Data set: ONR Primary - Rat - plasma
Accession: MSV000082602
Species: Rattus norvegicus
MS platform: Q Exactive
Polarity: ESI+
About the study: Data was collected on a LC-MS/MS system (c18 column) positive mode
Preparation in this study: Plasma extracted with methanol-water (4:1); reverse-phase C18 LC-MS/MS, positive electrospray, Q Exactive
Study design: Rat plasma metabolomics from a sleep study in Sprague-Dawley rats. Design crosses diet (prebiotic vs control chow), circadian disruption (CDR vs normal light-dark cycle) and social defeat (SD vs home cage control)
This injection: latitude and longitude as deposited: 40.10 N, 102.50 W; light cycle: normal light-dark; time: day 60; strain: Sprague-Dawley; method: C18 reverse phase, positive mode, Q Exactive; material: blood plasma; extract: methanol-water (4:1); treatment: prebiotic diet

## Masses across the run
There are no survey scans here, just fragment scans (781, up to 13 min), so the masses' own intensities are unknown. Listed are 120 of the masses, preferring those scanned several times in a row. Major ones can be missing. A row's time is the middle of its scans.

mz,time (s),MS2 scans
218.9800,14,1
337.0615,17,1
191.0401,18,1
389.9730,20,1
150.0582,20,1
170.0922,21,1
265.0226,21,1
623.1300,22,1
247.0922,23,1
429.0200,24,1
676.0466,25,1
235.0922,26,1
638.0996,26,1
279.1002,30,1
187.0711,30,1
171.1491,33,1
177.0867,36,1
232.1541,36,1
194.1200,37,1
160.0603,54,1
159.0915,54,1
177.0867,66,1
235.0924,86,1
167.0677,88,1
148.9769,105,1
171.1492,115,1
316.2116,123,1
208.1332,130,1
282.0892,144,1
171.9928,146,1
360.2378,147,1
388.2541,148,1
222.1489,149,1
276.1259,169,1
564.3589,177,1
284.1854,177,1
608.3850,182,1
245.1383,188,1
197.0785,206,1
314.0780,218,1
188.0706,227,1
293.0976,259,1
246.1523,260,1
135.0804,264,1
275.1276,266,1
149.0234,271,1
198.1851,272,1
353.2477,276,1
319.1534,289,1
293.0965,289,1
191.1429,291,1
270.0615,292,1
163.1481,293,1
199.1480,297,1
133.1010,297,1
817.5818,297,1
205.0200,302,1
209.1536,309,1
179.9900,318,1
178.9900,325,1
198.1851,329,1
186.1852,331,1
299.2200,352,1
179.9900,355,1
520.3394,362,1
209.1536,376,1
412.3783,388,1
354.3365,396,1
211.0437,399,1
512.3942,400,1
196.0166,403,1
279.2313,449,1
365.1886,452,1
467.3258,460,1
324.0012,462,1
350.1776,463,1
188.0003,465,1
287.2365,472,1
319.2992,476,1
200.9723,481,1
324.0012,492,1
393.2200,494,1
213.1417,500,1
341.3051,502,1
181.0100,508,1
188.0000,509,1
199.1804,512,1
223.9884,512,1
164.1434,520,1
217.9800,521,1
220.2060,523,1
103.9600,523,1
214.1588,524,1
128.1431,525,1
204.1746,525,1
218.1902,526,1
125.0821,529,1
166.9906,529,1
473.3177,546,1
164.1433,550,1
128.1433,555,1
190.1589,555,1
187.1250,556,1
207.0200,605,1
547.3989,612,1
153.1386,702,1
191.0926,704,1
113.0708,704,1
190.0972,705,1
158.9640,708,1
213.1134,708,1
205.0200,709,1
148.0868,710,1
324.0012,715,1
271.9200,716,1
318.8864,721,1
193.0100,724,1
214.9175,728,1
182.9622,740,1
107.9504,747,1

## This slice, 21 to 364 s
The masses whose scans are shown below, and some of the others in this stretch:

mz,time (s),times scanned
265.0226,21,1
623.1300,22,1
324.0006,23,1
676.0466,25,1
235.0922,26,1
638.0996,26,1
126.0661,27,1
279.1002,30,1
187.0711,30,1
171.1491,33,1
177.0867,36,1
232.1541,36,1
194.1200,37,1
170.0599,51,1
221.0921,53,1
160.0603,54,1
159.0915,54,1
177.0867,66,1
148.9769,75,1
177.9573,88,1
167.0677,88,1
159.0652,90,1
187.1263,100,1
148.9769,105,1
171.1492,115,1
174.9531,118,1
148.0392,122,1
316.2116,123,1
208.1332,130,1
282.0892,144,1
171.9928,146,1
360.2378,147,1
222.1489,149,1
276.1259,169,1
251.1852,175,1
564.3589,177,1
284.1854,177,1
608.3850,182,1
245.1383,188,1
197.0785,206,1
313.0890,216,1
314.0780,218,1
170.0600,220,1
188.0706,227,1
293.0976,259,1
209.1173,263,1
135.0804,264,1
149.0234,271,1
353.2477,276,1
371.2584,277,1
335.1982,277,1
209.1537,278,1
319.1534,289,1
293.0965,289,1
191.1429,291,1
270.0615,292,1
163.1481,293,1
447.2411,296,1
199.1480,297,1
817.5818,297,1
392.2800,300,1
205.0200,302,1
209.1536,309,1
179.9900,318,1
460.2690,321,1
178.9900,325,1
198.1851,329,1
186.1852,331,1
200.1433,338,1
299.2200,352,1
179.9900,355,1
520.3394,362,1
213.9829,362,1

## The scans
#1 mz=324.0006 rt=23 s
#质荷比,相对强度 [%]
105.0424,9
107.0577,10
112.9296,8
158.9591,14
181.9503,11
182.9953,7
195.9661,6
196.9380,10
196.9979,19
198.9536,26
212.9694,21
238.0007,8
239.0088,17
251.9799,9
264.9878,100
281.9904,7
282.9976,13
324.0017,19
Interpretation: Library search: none. Ranked ion formulas (unconfirmed): C10H11ClF3KNO3+ 0.11.

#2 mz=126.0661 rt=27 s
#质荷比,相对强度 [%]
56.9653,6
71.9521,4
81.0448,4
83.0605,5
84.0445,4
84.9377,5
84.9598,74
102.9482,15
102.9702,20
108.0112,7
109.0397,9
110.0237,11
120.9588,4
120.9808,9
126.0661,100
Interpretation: Ion C5H8N3O+, likely [M+H]+ of C5H7N3O; structure open. Some main peaks are unassigned, so the spectrum may be mixed.

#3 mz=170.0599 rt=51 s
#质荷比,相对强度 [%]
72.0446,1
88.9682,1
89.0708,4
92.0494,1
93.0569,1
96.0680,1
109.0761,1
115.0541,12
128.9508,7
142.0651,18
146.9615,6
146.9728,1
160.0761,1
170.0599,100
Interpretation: Tentatively Indoleacrylic acid, O=C(O)C=Cc1c[nH]c2ccccc12 (C11H9NO2, [M+H-H2O]+). Confidence 0.60.
Structure candidates for C11H9NO2 [M+H-H2O]+, most likely first:
60% Indoleacrylic acid, O=C(O)C=Cc1c[nH]c2ccccc12
8% 3-amino-2-naphthoic acid, Nc1cc2ccccc2cc1C(=O)O
32% not listed
Peak assignments:
115.0541: C9H7+ (loss of C2HNO)
142.0651: C10H8N+ (loss of CO)
170.0599: precursor

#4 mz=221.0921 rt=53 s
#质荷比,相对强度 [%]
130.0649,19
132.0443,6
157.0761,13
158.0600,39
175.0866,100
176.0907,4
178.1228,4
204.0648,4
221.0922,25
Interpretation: Tentatively Oxindolylalanine, NC(CC1C(=O)Nc2ccccc21)C(=O)O (C11H12N2O3, [M+H]+). Confidence 0.64. Class: Indoles and derivatives.
Structure candidates for C11H12N2O3 [M+H]+, most likely first:
64% Oxindolylalanine, NC(CC1C(=O)Nc2ccccc21)C(=O)O
4% O=C(O)C1CC2c3ccccc3NOC2N1
4% 2-(3-amino-2-oxo-3,4-dihydro-1H-quinolin-4-yl)acetic acid, NC1C(=O)Nc2ccccc2C1CC(=O)O
3% O=C(O)C1CC2(O)c3ccccc3NC2N1
25% not listed
Peak assignments:
130.0649: C9H8N+ (loss of C2H5NO3)
132.0443: C8H6NO+ (loss of C3H7NO2)
157.0761: C10H9N2+ (loss of CH2O2 + H2O)
158.0600: C10H8NO+ (loss of CH5NO2)
175.0866: C10H11N2O+ (loss of CH2O2)
204.0648: C11H10NO3+ (loss of NH3)
221.0922: precursor

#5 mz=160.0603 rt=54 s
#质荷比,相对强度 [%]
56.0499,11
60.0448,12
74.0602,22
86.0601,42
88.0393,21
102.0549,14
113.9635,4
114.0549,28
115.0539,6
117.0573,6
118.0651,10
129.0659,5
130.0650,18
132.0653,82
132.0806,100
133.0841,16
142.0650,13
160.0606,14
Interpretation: The ion is C6H10NO4+. Confidence 0.99. Class: Carboxylic acids and derivatives. Possibly formed in the source.
Peak assignments:
56.0499: C3H6N+
60.0448: C2H6NO+
74.0602: C3H8NO+ (loss of C3H2O3)
86.0601: C4H8NO+ (loss of C2H2O3)
88.0393: C3H6NO2+ (loss of C3H4O2)
102.0549: C4H8NO2+ (loss of C2H2O2)
114.0549: C5H8NO2+ (loss of CH2O2)
132.0653: C5H10NO3+ (loss of CO)
160.0606: precursor

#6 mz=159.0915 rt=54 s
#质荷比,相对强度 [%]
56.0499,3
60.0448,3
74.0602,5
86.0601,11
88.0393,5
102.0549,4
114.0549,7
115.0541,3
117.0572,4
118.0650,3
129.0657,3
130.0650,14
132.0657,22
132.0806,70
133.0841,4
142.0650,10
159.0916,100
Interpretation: Ion C10H11N2+, likely [M+H]+ of C10H10N2; structure open. Confidence 0.74.
Structure candidates for C10H10N2 [M+H]+, most likely first:
7% 1,2,3,4-tetrahydropyrrolo[2,3-b]indole, c1ccc2c3c([nH]c2c1)NCC3
5% 3-(aziridin-2-yl)-1H-indole, c1ccc2c(C3CN3)c[nH]c2c1
4% 2-(1H-indol-3-yl)ethanimine, N=CCc1c[nH]c2ccccc12
84% not listed
Peak assignments:
56.0499: C3H6N+
115.0541: C9H7+ (loss of CH4N2)
118.0650: C8H8N+ (loss of C2H3N)
130.0650: C9H8N+ (loss of CH3N)
132.0806: C9H10N+ (loss of HCN)
142.0650: C10H8N+ (loss of NH3)
159.0916: precursor

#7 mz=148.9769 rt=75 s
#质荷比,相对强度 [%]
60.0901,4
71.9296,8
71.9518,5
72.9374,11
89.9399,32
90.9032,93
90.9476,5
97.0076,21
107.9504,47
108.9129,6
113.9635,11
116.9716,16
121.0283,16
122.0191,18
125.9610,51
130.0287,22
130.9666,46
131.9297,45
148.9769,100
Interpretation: Reads as inorganic or metal-containing ion. Confidence 0.80.

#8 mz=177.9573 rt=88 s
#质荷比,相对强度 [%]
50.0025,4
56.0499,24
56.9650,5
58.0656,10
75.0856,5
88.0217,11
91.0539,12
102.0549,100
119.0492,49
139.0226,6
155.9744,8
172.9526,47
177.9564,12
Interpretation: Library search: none. No confident formula.

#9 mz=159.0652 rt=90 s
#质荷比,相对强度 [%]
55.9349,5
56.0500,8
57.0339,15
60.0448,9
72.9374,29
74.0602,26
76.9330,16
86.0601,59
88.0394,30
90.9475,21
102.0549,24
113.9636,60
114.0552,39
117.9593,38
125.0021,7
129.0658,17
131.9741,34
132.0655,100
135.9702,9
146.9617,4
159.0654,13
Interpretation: Ion formula probably C7H11O4+. The call may need more than this one scan. Some main peaks are unassigned, so the spectrum may be mixed.

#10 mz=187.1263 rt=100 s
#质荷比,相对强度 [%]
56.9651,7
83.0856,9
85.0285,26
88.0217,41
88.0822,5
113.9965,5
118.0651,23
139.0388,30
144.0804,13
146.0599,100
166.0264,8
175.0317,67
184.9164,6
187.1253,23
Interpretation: Ion formula probably C9H19N2S+. The call may need more than this one scan. Some main peaks are unassigned, so the spectrum may be mixed.

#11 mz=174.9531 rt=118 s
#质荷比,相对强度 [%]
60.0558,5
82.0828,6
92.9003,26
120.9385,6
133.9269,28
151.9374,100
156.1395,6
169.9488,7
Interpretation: Reads as inorganic or metal-containing ion. Confidence 0.80.

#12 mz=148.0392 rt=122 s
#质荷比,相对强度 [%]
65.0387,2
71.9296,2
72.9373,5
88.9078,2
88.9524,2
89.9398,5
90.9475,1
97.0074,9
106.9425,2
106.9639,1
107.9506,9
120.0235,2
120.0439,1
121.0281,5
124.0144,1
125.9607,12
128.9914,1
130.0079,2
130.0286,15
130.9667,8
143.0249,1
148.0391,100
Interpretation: Ion C8H6NO2+, likely [M+H]+ of C8H5NO2; structure open.

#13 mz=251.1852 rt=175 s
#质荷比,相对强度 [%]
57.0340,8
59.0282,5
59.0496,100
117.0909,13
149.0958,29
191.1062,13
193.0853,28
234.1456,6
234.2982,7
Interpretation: Tentatively Tetrapropylene glycol, CC(O)COC(C)COC(C)COC(C)CO (C12H26O5, [M+H]+). Confidence 0.60. Class: Organooxygen compounds.
Structure candidates for C12H26O5 [M+H]+, most likely first:
60% Tetrapropylene glycol, CC(O)COC(C)COC(C)COC(C)CO
5% CC(O)COC(C)COCC(C)OCC(C)O
4% 3-[3-[3-(3-hydroxypropoxy)propoxy]propoxy]propan-1-ol, OCCCOCCCOCCCOCCCO
3% 1-[2-[2-(2-hydroxypropoxy)propoxy]propoxy]propan-2-ol, CC(O)COCC(C)OCC(C)OCC(C)O
3% CC(O)COCC(C)OC(C)COCC(C)O
25% not listed
Peak assignments:
57.0340: C3H5O+
59.0496: C3H7O+
117.0909: C6H13O2+
149.0958: C10H13O+

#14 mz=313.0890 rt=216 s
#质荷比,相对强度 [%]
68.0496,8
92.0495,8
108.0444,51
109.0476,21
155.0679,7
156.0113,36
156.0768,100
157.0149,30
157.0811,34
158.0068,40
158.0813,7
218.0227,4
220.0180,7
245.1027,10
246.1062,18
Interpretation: The ion is C12H18NaO8+. This scan alone may not settle the call.

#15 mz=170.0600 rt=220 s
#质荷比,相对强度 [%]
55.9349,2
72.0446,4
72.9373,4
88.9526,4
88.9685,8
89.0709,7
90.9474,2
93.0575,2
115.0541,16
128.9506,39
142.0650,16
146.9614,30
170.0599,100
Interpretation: The ion is C11H8NO+.

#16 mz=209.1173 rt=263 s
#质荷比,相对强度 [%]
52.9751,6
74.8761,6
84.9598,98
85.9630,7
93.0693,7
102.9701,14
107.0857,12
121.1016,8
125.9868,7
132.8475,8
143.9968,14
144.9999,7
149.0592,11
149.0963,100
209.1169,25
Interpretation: The ion is C12H17O3+.

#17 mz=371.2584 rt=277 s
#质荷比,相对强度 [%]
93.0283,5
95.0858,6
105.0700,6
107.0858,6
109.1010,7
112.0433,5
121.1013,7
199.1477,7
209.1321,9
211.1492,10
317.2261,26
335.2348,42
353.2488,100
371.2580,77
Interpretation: The ion is C24H35O3+.

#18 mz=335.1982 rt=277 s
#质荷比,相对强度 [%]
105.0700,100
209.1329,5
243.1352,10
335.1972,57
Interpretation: Ion C19H23N6+, likely [M+H]+ of C19H22N6; structure open. This scan alone may not settle the call. Confidence 0.88.
Structure candidates for C19H22N6 [M+H]+, most likely first:
4% 2-N,4-N-bis(2-phenylethyl)-1,3,5-triazine-2,4,6-triamine, Nc1nc(NCCc2ccccc2)nc(NCCc2ccccc2)n1
4% Cc1ccccc1CNc1nc(N)nc(NCc2ccccc2C)n1 (in silico)
3% Cc1ccc(CNc2nc(N)nc(NCc3ccc(C)cc3)n2)cc1 (in silico)
89% not listed
Peak assignments:
105.0700: C8H9+
243.1352: C12H15N6+ (loss of C7H8)
335.1972: precursor

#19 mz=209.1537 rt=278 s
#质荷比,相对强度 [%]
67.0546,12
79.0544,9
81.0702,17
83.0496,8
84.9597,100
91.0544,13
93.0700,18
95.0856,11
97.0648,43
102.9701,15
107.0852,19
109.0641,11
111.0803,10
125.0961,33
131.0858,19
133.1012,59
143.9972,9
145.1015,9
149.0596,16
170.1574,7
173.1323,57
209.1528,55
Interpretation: The ion is C13H21O2+. Confidence 0.99.
Peak assignments:
67.0546: C5H7+
79.0544: C6H7+
81.0702: C6H9+
83.0496: C5H7O+
91.0544: C7H7+
93.0700: C7H9+
95.0856: C7H11+
97.0648: C6H9O+
107.0852: C8H11+
109.0641: C7H9O+
111.0803: C7H11O+ (loss of C6H10O)
125.0961: C8H13O+ (loss of C5H8O)
131.0858: C10H11+
133.1012: C10H13+ (loss of C3H8O2)
145.1015: C11H13+
173.1323: C13H17+ (loss of 2 H2O)
209.1528: precursor

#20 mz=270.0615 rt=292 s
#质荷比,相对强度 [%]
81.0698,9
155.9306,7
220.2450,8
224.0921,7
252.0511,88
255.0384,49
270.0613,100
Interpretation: Ion formula probably C12H16NO2S2+. This scan alone may not settle the call. Confidence 0.72.
Peak assignments:
81.0698: C6H9+
252.0511: C12H14NOS2+ (loss of H2O)
255.0384: C11H13NO2S2+•
270.0613: precursor

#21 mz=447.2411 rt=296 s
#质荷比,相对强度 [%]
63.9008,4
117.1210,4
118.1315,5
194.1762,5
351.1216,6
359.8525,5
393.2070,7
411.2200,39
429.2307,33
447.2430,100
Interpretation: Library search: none. No confident formula. Mass differences fit H2O to 429.2307, 2 H2O to 411.2200.

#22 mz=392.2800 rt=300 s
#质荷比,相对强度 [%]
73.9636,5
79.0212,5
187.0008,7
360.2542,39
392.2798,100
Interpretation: Ion formula probably C23H38NO4+. This scan alone may not settle the call. Confidence 0.79.
Structure candidates for C23H37NO4 [M+H]+, most likely first:
27% CCN1CC2(C)CCC(OC)C34C5CC6C(OC)CC(O)(C(CC23)C14)C5C6O
10% CCN1CC2(C)CCC(O)C34C5CC6C(OC)CC(O)(C(CC23)C14)C5C6OC
4% CCN1CC2CCC(OC)C34C2CC(C)(C13)C1(O)CC(OC)C2CC4C1C2O
59% not listed
Peak assignments:
360.2542: C22H34NO3+ (loss of CH4O)
392.2798: precursor

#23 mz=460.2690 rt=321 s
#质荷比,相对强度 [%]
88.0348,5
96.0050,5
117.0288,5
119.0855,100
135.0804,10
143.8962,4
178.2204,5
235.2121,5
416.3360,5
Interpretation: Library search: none. Ranked ion formulas (unconfirmed): C26H38NO6+ 0.45. Low-mass fragments fit 135.0804 C9H11O+, 119.0855 C9H11+.

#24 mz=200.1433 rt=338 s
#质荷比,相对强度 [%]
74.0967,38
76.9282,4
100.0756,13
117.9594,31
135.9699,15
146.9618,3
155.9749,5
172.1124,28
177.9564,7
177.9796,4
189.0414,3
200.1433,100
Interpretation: The ion is C14H18N+. Another ion of the same compound would help confirm this.

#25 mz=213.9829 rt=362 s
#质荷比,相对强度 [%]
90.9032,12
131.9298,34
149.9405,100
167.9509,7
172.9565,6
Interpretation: Reads as inorganic or metal-containing ion. Confidence 0.80.

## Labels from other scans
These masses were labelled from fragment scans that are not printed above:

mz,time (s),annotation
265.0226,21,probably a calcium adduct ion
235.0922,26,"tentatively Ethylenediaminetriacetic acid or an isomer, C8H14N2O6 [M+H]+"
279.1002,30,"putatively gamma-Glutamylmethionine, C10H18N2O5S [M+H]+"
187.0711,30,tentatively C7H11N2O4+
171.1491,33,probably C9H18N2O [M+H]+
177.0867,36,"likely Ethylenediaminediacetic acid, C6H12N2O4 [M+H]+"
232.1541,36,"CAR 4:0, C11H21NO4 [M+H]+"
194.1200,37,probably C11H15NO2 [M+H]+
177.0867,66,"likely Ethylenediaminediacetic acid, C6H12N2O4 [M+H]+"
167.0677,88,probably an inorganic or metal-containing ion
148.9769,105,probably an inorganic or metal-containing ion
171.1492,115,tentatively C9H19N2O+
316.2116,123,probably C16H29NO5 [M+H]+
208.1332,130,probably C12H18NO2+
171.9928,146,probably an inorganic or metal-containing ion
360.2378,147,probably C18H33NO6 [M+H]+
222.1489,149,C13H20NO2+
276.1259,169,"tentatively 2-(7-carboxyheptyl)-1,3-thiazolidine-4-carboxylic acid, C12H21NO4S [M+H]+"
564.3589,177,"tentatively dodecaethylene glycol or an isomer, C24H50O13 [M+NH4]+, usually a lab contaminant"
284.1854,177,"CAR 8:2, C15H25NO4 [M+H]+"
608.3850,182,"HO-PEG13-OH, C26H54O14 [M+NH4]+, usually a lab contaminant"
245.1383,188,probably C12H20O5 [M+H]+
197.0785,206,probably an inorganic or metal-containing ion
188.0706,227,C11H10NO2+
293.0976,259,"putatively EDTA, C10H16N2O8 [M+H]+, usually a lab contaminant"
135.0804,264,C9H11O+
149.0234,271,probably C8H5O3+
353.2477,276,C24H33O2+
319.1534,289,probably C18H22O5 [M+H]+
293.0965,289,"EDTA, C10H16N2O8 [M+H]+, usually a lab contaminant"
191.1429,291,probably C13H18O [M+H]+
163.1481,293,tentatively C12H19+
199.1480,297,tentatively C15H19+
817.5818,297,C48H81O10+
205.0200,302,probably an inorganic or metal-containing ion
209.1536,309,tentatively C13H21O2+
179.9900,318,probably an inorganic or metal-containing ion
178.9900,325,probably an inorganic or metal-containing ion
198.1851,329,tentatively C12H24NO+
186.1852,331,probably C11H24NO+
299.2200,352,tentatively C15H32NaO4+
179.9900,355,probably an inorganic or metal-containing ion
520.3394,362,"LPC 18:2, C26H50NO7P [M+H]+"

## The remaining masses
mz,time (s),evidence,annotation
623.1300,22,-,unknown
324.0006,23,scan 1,unknown
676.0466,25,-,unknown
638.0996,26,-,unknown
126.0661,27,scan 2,probably C5H7N3O [M+H]+ (the spectrum may be mixed)
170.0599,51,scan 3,"tentatively Indoleacrylic acid, C11H9NO2 [M+H-H2O]+"
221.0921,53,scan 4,"tentatively Oxindolylalanine, C11H12N2O3 [M+H]+"
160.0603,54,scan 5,C6H10NO4+
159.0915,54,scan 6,probably C10H10N2 [M+H]+
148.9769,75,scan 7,probably an inorganic or metal-containing ion
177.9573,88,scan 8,unknown
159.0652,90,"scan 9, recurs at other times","tentatively C7H11O4+ (the spectrum may be mixed) (perhaps background, or a peak's tail)"
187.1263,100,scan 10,tentatively C9H19N2S+ (the spectrum may be mixed)
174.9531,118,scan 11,probably an inorganic or metal-containing ion
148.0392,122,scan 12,probably C8H5NO2 [M+H]+
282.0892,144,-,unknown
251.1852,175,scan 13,"tentatively Tetrapropylene glycol, C12H26O5 [M+H]+, usually a lab contaminant"
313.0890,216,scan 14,probably C12H18NaO8+
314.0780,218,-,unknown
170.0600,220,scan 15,probably C11H8NO+
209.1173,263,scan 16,probably C12H17O3+
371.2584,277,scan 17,probably C24H35O3+
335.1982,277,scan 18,probably C19H22N6 [M+H]+
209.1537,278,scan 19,C13H21O2+
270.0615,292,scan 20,tentatively C12H16NO2S2+
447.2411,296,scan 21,unknown
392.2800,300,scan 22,tentatively C23H38NO4+
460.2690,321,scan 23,unknown
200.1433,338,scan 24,probably C14H18N+
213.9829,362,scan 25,probably an inorganic or metal-containing ion